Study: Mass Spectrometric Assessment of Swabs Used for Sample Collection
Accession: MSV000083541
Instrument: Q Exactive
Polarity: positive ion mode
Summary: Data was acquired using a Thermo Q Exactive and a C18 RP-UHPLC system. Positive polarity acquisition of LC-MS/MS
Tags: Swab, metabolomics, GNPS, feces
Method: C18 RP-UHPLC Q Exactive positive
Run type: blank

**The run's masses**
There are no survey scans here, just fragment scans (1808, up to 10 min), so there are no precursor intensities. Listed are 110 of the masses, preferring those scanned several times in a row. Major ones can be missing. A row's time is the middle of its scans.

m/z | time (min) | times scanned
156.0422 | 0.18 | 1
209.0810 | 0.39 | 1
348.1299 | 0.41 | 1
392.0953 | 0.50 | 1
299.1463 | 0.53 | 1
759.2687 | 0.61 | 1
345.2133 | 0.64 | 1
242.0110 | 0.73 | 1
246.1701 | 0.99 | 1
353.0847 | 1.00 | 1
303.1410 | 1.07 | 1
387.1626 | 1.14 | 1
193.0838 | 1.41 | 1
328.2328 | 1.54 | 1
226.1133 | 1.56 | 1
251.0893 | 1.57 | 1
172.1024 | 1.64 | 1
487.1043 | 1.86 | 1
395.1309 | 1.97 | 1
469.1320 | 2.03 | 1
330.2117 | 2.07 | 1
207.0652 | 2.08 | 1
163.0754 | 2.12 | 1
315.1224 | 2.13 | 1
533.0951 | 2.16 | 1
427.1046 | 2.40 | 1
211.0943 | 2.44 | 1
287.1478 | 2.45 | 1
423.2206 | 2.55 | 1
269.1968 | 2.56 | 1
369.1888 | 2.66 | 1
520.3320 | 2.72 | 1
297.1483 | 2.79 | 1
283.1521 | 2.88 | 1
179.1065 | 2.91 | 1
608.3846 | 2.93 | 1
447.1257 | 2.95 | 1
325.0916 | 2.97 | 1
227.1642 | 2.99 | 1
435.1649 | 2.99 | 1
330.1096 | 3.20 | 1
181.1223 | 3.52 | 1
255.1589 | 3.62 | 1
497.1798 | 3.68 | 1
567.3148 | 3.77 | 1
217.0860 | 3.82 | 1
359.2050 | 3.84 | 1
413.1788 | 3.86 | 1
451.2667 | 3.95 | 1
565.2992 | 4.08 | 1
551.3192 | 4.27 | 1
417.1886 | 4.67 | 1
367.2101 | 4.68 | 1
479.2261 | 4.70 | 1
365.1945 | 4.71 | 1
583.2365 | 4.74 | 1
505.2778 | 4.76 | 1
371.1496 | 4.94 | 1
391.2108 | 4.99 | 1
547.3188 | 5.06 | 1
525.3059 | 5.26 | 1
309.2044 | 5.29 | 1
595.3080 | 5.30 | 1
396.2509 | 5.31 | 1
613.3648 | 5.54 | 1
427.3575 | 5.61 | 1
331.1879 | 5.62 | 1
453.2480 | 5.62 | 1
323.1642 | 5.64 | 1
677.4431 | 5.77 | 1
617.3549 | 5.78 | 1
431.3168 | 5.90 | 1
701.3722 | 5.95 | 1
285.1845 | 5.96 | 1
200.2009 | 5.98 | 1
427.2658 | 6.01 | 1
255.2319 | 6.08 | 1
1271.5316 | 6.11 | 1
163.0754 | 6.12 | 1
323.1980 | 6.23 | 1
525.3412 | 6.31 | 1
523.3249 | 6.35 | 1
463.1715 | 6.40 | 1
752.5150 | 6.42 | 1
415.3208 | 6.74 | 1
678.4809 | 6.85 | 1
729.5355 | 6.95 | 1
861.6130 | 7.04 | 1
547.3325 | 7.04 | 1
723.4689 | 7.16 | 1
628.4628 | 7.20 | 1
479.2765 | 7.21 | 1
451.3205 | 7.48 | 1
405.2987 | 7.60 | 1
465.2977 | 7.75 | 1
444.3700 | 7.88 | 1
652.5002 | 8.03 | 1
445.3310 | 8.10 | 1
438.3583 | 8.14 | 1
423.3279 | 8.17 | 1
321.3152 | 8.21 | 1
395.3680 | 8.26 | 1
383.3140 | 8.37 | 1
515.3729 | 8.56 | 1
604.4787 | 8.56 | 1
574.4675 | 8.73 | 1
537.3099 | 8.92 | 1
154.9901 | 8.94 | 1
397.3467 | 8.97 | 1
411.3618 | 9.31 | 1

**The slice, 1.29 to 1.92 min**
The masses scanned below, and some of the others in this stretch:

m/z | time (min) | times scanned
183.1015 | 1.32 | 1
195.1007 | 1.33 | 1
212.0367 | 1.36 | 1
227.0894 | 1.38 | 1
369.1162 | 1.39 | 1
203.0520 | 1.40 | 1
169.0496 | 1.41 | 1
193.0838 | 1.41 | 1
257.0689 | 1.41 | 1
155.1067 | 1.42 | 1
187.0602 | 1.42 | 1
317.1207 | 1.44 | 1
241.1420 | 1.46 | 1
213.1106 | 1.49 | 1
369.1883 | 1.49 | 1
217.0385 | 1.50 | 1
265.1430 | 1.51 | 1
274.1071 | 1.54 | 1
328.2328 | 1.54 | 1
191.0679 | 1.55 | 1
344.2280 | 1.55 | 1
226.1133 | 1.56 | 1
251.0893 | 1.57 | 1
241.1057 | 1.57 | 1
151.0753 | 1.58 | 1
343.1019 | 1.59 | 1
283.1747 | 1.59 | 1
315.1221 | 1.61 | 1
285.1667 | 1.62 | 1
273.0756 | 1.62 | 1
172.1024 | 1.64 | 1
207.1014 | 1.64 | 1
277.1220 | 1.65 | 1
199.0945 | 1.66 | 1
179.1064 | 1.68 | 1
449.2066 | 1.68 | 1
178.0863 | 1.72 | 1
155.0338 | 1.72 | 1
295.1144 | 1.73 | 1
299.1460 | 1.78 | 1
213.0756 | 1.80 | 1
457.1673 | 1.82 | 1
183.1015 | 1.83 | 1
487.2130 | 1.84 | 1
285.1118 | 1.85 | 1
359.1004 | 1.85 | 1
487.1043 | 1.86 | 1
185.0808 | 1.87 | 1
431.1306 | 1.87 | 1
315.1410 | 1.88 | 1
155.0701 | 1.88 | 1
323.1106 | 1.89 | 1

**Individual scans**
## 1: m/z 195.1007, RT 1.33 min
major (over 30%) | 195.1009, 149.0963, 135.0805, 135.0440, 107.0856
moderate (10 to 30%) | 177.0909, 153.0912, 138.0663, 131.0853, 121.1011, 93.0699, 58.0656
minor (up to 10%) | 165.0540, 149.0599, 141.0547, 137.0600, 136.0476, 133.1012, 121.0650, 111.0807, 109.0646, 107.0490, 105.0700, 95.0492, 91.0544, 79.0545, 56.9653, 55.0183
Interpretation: The ion is C11H15O3+. Confidence 0.92.
Annotated peaks: 195.1009 C11H15O3+ precursor; 177.0909 C11H13O2+; 165.0540 C9H9O3+; 153.0912 C9H13O2+; 149.0963 C10H13O+; 149.0599 C9H9O2+; 141.0547 C7H9O3+; 137.0600 C8H9O2+; 135.0805 C9H11O+; 135.0440 C8H7O2+; 133.1012 C10H13+; 131.0853 C10H11+; 121.0650 C8H9O+; 111.0807 C7H11O+; 109.0646 C7H9O+; 107.0856 C8H11+; 107.0490 C7H7O+; 105.0700 C8H9+; 95.0492 C6H7O+; 93.0699 C7H9+; 91.0544 C7H7+; 79.0545 C6H7+; 55.0183 C3H3O+

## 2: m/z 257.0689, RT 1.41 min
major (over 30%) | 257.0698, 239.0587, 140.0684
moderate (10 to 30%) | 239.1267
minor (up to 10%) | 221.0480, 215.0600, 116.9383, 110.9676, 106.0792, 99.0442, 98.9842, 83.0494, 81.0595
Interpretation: Losses from the precursor: H2O to 239.0587. Low-mass fragments fit 99.0442 C5H7O2+, 83.0494 C5H7O+. No confident formula. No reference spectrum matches.

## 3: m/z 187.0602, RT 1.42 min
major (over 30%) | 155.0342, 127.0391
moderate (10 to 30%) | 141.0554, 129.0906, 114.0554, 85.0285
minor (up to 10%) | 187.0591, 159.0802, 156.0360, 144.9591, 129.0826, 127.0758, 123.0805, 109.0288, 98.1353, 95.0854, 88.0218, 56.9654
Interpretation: Ion C8H11O5+, likely [M+H]+ of C8H10O5; structure open. Confidence 0.94.
Annotated peaks: 187.0591 C8H11O5+ precursor; 155.0342 C7H7O4+; 141.0554 C7H9O3+; 127.0391 C6H7O3+; 109.0288 C6H5O2+; 85.0285 C4H5O2+
Ranked candidates for C8H10O5 [M+H]+: 5,6-dimethoxybenzene-1,2,4-triol, COc1c(O)cc(O)c(O)c1OC: 8%; 3,6-dimethoxybenzene-1,2,4-triol, COc1cc(O)c(OC)c(O)c1O (in silico): 7%; 2,4-dimethoxybenzene-1,3,5-triol, COc1c(O)cc(O)c(OC)c1O: 4%; 4R-Talactone B, COC(=O)CC1=C(O)C(=O)OC1C: 4%; something else: 77%

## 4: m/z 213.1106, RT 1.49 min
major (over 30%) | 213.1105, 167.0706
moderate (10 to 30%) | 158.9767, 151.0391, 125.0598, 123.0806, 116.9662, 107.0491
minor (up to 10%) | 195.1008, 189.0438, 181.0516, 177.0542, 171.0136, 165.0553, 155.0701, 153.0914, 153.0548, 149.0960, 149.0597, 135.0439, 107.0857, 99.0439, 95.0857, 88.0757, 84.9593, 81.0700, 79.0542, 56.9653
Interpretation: Ion formula probably C9H18NaO4+. The call may need more than this one scan.

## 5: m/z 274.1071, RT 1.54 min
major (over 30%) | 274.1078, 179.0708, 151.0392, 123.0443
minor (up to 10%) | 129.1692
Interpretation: The ion is C15H16NO4+. Confidence 0.98.
Annotated peaks: 274.1078 C15H16NO4+ precursor; 179.0708 C10H11O3+; 151.0392 C8H7O3+; 123.0443 C7H7O2+

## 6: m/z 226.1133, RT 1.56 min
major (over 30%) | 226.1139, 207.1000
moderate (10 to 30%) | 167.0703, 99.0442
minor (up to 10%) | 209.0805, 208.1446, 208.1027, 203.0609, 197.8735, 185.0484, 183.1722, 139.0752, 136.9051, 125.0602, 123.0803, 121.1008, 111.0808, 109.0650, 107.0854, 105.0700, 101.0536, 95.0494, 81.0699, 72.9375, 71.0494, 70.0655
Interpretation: No confident formula. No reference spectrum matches.

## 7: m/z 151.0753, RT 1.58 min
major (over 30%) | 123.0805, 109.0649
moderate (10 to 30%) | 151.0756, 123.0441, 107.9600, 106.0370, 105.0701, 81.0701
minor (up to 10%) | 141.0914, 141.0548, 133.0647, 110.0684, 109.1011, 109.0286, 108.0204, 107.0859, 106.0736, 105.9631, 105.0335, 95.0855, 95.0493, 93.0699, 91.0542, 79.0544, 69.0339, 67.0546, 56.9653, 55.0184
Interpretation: The ion is C9H11O2+. Confidence 1.00.
Annotated peaks: 151.0756 C9H11O2+ precursor; 133.0647 C9H9O+; 123.0805 C8H11O+; 123.0441 C7H7O2+; 109.0649 C7H9O+; 107.0859 C8H11+; 105.0701 C8H9+; 105.0335 C7H5O+; 95.0855 C7H11+; 95.0493 C6H7O+; 93.0699 C7H9+; 91.0542 C7H7+; 81.0701 C6H9+; 79.0544 C6H7+; 67.0546 C5H7+

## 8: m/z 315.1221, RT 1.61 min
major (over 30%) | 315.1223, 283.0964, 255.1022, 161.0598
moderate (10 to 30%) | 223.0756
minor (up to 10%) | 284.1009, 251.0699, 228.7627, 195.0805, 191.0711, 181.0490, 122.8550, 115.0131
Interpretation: Best formula C18H18O5 as [M+H]+; not identified further.
Annotated peaks: 315.1223 C18H19O5+ precursor; 283.0964 C17H15O4+; 255.1022 C16H15O3+; 251.0699 C16H11O3+; 223.0756 C15H11O2+; 195.0805 C14H11O+; 191.0711 C11H11O3+; 181.0490 C9H9O4+; 161.0598 C10H9O2+

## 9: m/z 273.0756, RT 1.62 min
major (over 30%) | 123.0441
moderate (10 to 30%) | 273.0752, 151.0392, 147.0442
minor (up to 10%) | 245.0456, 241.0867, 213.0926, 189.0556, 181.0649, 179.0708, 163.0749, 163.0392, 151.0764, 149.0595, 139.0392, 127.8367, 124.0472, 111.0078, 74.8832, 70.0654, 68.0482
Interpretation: The ion is C15H13O5+. Confidence 1.00.
Annotated peaks: 273.0752 C15H13O5+ precursor; 245.0456 C13H9O5+; 181.0649 C13H9O+; 151.0392 C8H7O3+; 149.0595 C9H9O2+; 147.0442 C9H7O2+; 123.0441 C7H7O2+; 111.0078 C5H3O3+
Ranked candidates: 3-Hydroxyphloretin, O=C(CCc1ccc(O)c(O)c1)c1c(O)cc(O)cc1O as [M+H-H2O]+: 8%; Oc1ccc2c(c1)OCC1c3c(O)cc(O)cc3OC21 as [M+H]+ (in silico): 4%; 3,4,9-Trihydroxypterocarpan, Oc1ccc2c(c1)OC1c3ccc(O)c(O)c3OCC21 as [M+H]+: 3%; something else: 85%

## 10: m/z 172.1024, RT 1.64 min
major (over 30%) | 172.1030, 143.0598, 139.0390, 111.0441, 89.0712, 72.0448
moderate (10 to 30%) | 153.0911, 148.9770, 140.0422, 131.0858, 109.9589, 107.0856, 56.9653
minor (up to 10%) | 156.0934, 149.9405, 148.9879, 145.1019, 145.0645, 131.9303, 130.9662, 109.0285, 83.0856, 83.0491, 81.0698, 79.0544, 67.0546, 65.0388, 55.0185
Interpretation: No confident formula. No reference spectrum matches.

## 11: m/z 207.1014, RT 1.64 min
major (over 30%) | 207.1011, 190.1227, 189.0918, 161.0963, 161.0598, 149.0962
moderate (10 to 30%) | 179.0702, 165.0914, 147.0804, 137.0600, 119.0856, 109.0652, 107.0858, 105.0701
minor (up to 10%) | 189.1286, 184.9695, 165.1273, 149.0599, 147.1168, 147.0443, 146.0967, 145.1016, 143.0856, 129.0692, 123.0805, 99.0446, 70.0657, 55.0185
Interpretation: The ion is C12H15O3+. Confidence 1.00.
Annotated peaks: 207.1011 C12H15O3+ precursor; 189.0918 C12H13O2+; 179.0702 C10H11O3+; 165.0914 C10H13O2+; 161.0963 C11H13O+; 161.0598 C10H9O2+; 149.0962 C10H13O+; 149.0599 C9H9O2+; 147.0804 C10H11O+; 147.0443 C9H7O2+; 145.1016 C11H13+; 143.0856 C11H11+; 137.0600 C8H9O2+; 129.0692 C10H9+; 123.0805 C8H11O+; 119.0856 C9H11+; 109.0652 C7H9O+; 107.0858 C8H11+; 105.0701 C8H9+; 99.0446 C5H7O2+; 55.0185 C3H3O+

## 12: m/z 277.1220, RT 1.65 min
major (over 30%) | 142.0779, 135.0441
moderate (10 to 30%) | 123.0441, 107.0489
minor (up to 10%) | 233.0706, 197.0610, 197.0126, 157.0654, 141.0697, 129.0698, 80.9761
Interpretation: The ion is C19H17O2+. Confidence 0.99.
Annotated peaks: 157.0654 C11H9O+; 142.0779 C11H10+•; 141.0697 C11H9+; 135.0441 C8H7O2+; 129.0698 C10H9+; 123.0441 C7H7O2+; 107.0489 C7H7O+

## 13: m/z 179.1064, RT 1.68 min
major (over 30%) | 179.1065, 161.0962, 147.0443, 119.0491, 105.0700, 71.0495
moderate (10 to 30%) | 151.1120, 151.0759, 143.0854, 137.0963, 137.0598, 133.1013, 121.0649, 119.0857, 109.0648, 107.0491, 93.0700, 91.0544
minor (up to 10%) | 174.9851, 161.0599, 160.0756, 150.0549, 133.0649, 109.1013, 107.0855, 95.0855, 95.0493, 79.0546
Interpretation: The ion is C11H15O2+. Confidence 0.99.
Annotated peaks: 179.1065 C11H15O2+ precursor; 161.0962 C11H13O+; 151.1120 C10H15O+; 151.0759 C9H11O2+; 143.0854 C11H11+; 137.0963 C9H13O+; 137.0598 C8H9O2+; 133.1013 C10H13+; 133.0649 C9H9O+; 121.0649 C8H9O+; 119.0857 C9H11+; 119.0491 C8H7O+; 109.1013 C8H13+; 109.0648 C7H9O+; 107.0855 C8H11+; 107.0491 C7H7O+; 105.0700 C8H9+; 95.0855 C7H11+; 95.0493 C6H7O+; 93.0700 C7H9+; 91.0544 C7H7+; 79.0546 C6H7+; 71.0495 C4H7O+

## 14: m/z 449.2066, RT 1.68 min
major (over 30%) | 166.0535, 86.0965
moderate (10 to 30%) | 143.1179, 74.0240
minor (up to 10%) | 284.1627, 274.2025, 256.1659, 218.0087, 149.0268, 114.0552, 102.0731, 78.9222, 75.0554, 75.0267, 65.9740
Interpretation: Ion C18H33N4O7S+, likely [M+H]+ of C18H32N4O7S; structure open. Confidence 0.97.
Annotated peaks: 256.1659 C12H22N3O3+; 166.0535 C5H12NO3S+; 143.1179 C7H15N2O+; 114.0552 C5H8NO2+; 86.0965 C5H12N+; 74.0240 C2H4NO2+
Ranked candidates for C18H32N4O7S [M+H]+: CC(=O)NC(C)C(=O)NCC(=O)NC(CC(C)C)C(=O)NC(CCS(C)=O)C(=O)O (in silico): 6%; CCC(C)C(NC(=O)CNC(=O)C(C)NC(C)=O)C(=O)NC(CCS(C)=O)C(=O)O (in silico): 4%; something else: 90%

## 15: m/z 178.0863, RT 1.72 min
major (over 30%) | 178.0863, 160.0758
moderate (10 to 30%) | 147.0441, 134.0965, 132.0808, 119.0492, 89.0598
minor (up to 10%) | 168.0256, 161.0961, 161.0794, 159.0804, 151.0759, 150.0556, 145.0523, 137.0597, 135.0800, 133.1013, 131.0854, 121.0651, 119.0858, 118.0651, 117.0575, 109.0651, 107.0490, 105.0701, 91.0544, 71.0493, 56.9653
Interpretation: Ion C10H12NO2+, likely [M+H]+ of C10H11NO2; structure open. Confidence 0.87.
Annotated peaks: 178.0863 C10H12NO2+ precursor; 160.0758 C10H10NO+; 150.0556 C8H8NO2+; 147.0441 C9H7O2+; 134.0965 C9H12N+; 132.0808 C9H10N+; 119.0492 C8H7O+; 105.0701 C8H9+; 91.0544 C7H7+
Ranked candidates for C10H11NO2 [M+H]+: CN1CC23CC1C=CC2=CC(=O)O3: 6%; 3-(methylaminomethyl)-3H-2-benzofuran-1-one, CNCC1OC(=O)c2ccccc21: 6%; something else: 88%

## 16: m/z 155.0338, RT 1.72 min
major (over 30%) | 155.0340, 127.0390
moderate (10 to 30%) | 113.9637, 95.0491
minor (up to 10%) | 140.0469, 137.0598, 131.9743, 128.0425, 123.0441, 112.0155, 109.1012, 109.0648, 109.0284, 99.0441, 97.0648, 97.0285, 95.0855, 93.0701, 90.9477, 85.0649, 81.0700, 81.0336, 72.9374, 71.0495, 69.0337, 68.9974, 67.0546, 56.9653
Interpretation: Ion C7H7O4+, likely [M+H]+ of C7H6O4; structure open. Confidence 0.95.
Annotated peaks: 155.0340 C7H7O4+ precursor; 127.0390 C6H7O3+; 109.0284 C6H5O2+; 99.0441 C5H7O2+; 68.9974 C3HO2+

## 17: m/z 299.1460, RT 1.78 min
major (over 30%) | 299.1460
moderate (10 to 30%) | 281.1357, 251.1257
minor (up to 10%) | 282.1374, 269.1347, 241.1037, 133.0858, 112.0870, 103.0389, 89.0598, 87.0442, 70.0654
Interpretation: Ion C13H24NaO6+, likely [M+Na]+ of C13H24O6; structure open. Confidence 0.93.
Annotated peaks: 299.1460 C13H24NaO6+ precursor; 281.1357 C13H22NaO5+; 251.1257 C12H20NaO4+; 133.0858 C6H13O3+; 103.0389 C4H7O3+; 89.0598 C4H9O2+; 87.0442 C4H7O2+

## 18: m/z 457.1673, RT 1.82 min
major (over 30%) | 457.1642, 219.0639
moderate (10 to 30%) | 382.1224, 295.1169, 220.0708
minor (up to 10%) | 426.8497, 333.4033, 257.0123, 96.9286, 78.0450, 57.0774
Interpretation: No confident formula. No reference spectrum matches.

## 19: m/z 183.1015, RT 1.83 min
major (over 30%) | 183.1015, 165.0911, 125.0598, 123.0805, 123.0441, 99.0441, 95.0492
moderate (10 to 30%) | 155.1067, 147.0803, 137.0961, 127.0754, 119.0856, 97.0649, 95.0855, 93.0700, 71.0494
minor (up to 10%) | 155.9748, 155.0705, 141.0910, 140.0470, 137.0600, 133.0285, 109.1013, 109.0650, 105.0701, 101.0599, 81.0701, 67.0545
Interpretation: The ion is C10H15O3+. Confidence 0.97.
Annotated peaks: 183.1015 C10H15O3+ precursor; 165.0911 C10H13O2+; 155.1067 C9H15O2+; 155.0705 C8H11O3+; 147.0803 C10H11O+; 141.0910 C8H13O2+; 137.0961 C9H13O+; 127.0754 C7H11O2+; 125.0598 C7H9O2+; 123.0805 C8H11O+; 123.0441 C7H7O2+; 119.0856 C9H11+; 109.1013 C8H13+; 109.0650 C7H9O+; 105.0701 C8H9+; 99.0441 C5H7O2+; 97.0649 C6H9O+; 95.0855 C7H11+; 95.0492 C6H7O+; 93.0700 C7H9+; 81.0701 C6H9+; 71.0494 C4H7O+

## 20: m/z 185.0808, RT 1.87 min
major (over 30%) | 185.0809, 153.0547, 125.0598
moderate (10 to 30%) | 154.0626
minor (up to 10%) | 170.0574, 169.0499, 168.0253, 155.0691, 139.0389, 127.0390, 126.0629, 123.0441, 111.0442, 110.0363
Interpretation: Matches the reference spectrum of 3,4,5-Trimethoxyphenol. Formula C9H12O4, ion [M+H]+, structure COc1cc(O)cc(OC)c1OC.
Annotated peaks: 185.0809 C9H13O4+ precursor; 154.0626 C8H10O3+•; 153.0547 C8H9O3+; 139.0389 C7H7O3+; 127.0390 C6H7O3+; 125.0598 C7H9O2+; 123.0441 C7H7O2+; 111.0442 C6H7O2+

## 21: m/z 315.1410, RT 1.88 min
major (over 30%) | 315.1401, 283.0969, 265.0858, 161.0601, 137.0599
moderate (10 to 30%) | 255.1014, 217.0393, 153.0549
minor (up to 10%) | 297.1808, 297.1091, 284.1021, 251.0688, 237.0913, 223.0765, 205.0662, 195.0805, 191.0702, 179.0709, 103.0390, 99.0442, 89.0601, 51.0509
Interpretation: Low-mass fragments fit 103.0390 C4H7O3+, 99.0442 C5H7O2+, 89.0601 C4H9O2+. No confident formula. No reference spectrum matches.

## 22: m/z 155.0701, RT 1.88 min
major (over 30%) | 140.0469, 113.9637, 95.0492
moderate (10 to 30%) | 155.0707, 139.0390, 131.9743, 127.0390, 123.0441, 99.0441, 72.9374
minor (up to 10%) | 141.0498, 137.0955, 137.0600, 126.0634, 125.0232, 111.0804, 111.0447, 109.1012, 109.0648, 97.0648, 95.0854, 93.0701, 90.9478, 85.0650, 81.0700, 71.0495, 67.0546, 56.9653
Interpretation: Ion C8H11O3+, likely [M+H]+ of C8H10O3; structure open. Confidence 0.95.
Annotated peaks: 155.0707 C8H11O3+ precursor; 140.0469 C7H8O3+•; 139.0390 C7H7O3+; 137.0600 C8H9O2+; 127.0390 C6H7O3+; 125.0232 C6H5O3+; 123.0441 C7H7O2+; 111.0447 C6H7O2+; 109.0648 C7H9O+; 99.0441 C5H7O2+; 97.0648 C6H9O+; 95.0492 C6H7O+; 81.0700 C6H9+; 71.0495 C4H7O+; 67.0546 C5H7+
Ranked candidates for C8H10O3 [M+H]+: Syringol, COc1cccc(OC)c1O: 24%; 2,5-Dimethoxyphenol, COc1ccc(OC)c(O)c1: 6%; 2,4-Dimethoxyphenol, COc1ccc(O)c(OC)c1: 4%; something else: 66%

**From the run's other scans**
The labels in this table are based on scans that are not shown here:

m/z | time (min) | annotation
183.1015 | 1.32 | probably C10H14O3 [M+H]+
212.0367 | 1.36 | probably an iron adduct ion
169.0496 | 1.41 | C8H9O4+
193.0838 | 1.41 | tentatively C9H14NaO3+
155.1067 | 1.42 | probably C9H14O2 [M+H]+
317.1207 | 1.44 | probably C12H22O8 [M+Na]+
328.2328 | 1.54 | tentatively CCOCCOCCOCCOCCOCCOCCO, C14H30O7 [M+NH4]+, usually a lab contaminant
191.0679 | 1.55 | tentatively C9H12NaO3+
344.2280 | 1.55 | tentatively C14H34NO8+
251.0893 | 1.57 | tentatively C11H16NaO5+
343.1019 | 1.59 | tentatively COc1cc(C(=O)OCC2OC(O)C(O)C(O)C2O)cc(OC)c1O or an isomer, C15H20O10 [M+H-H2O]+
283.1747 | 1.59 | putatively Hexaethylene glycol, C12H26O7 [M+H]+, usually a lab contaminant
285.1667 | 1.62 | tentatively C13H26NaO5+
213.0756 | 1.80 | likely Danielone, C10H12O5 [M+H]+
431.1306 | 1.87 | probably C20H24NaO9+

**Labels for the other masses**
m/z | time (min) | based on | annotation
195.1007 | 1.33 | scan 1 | C11H15O3+
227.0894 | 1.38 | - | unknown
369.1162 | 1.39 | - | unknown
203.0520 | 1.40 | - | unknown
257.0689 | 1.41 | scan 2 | unknown
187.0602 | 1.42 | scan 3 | probably C8H10O5 [M+H]+
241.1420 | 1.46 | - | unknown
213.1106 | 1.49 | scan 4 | tentatively C9H18NaO4+
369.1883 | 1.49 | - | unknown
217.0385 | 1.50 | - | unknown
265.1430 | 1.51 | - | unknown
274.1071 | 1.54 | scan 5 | C15H16NO4+
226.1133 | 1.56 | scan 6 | unknown
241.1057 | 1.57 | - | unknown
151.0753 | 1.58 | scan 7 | C9H11O2+
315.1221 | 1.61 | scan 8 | probably C18H18O5 [M+H]+
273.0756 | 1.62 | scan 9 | C15H13O5+
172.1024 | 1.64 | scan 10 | unknown
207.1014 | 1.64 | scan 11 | C12H15O3+
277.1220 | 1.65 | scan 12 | C19H17O2+
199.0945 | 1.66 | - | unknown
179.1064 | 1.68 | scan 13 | C11H15O2+
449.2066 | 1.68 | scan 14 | probably C18H32N4O7S [M+H]+
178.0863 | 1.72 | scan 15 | probably C10H11NO2 [M+H]+
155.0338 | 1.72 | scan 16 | probably C7H6O4 [M+H]+
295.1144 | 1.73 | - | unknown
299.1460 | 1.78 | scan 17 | probably C13H24O6 [M+Na]+
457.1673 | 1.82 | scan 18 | unknown
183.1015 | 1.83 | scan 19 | C10H15O3+
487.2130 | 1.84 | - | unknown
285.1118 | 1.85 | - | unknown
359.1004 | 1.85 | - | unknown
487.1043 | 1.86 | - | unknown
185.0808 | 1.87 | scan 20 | putatively 3,4,5-Trimethoxyphenol, C9H12O4 [M+H]+
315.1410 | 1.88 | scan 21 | unknown
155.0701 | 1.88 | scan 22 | probably C8H10O3 [M+H]+
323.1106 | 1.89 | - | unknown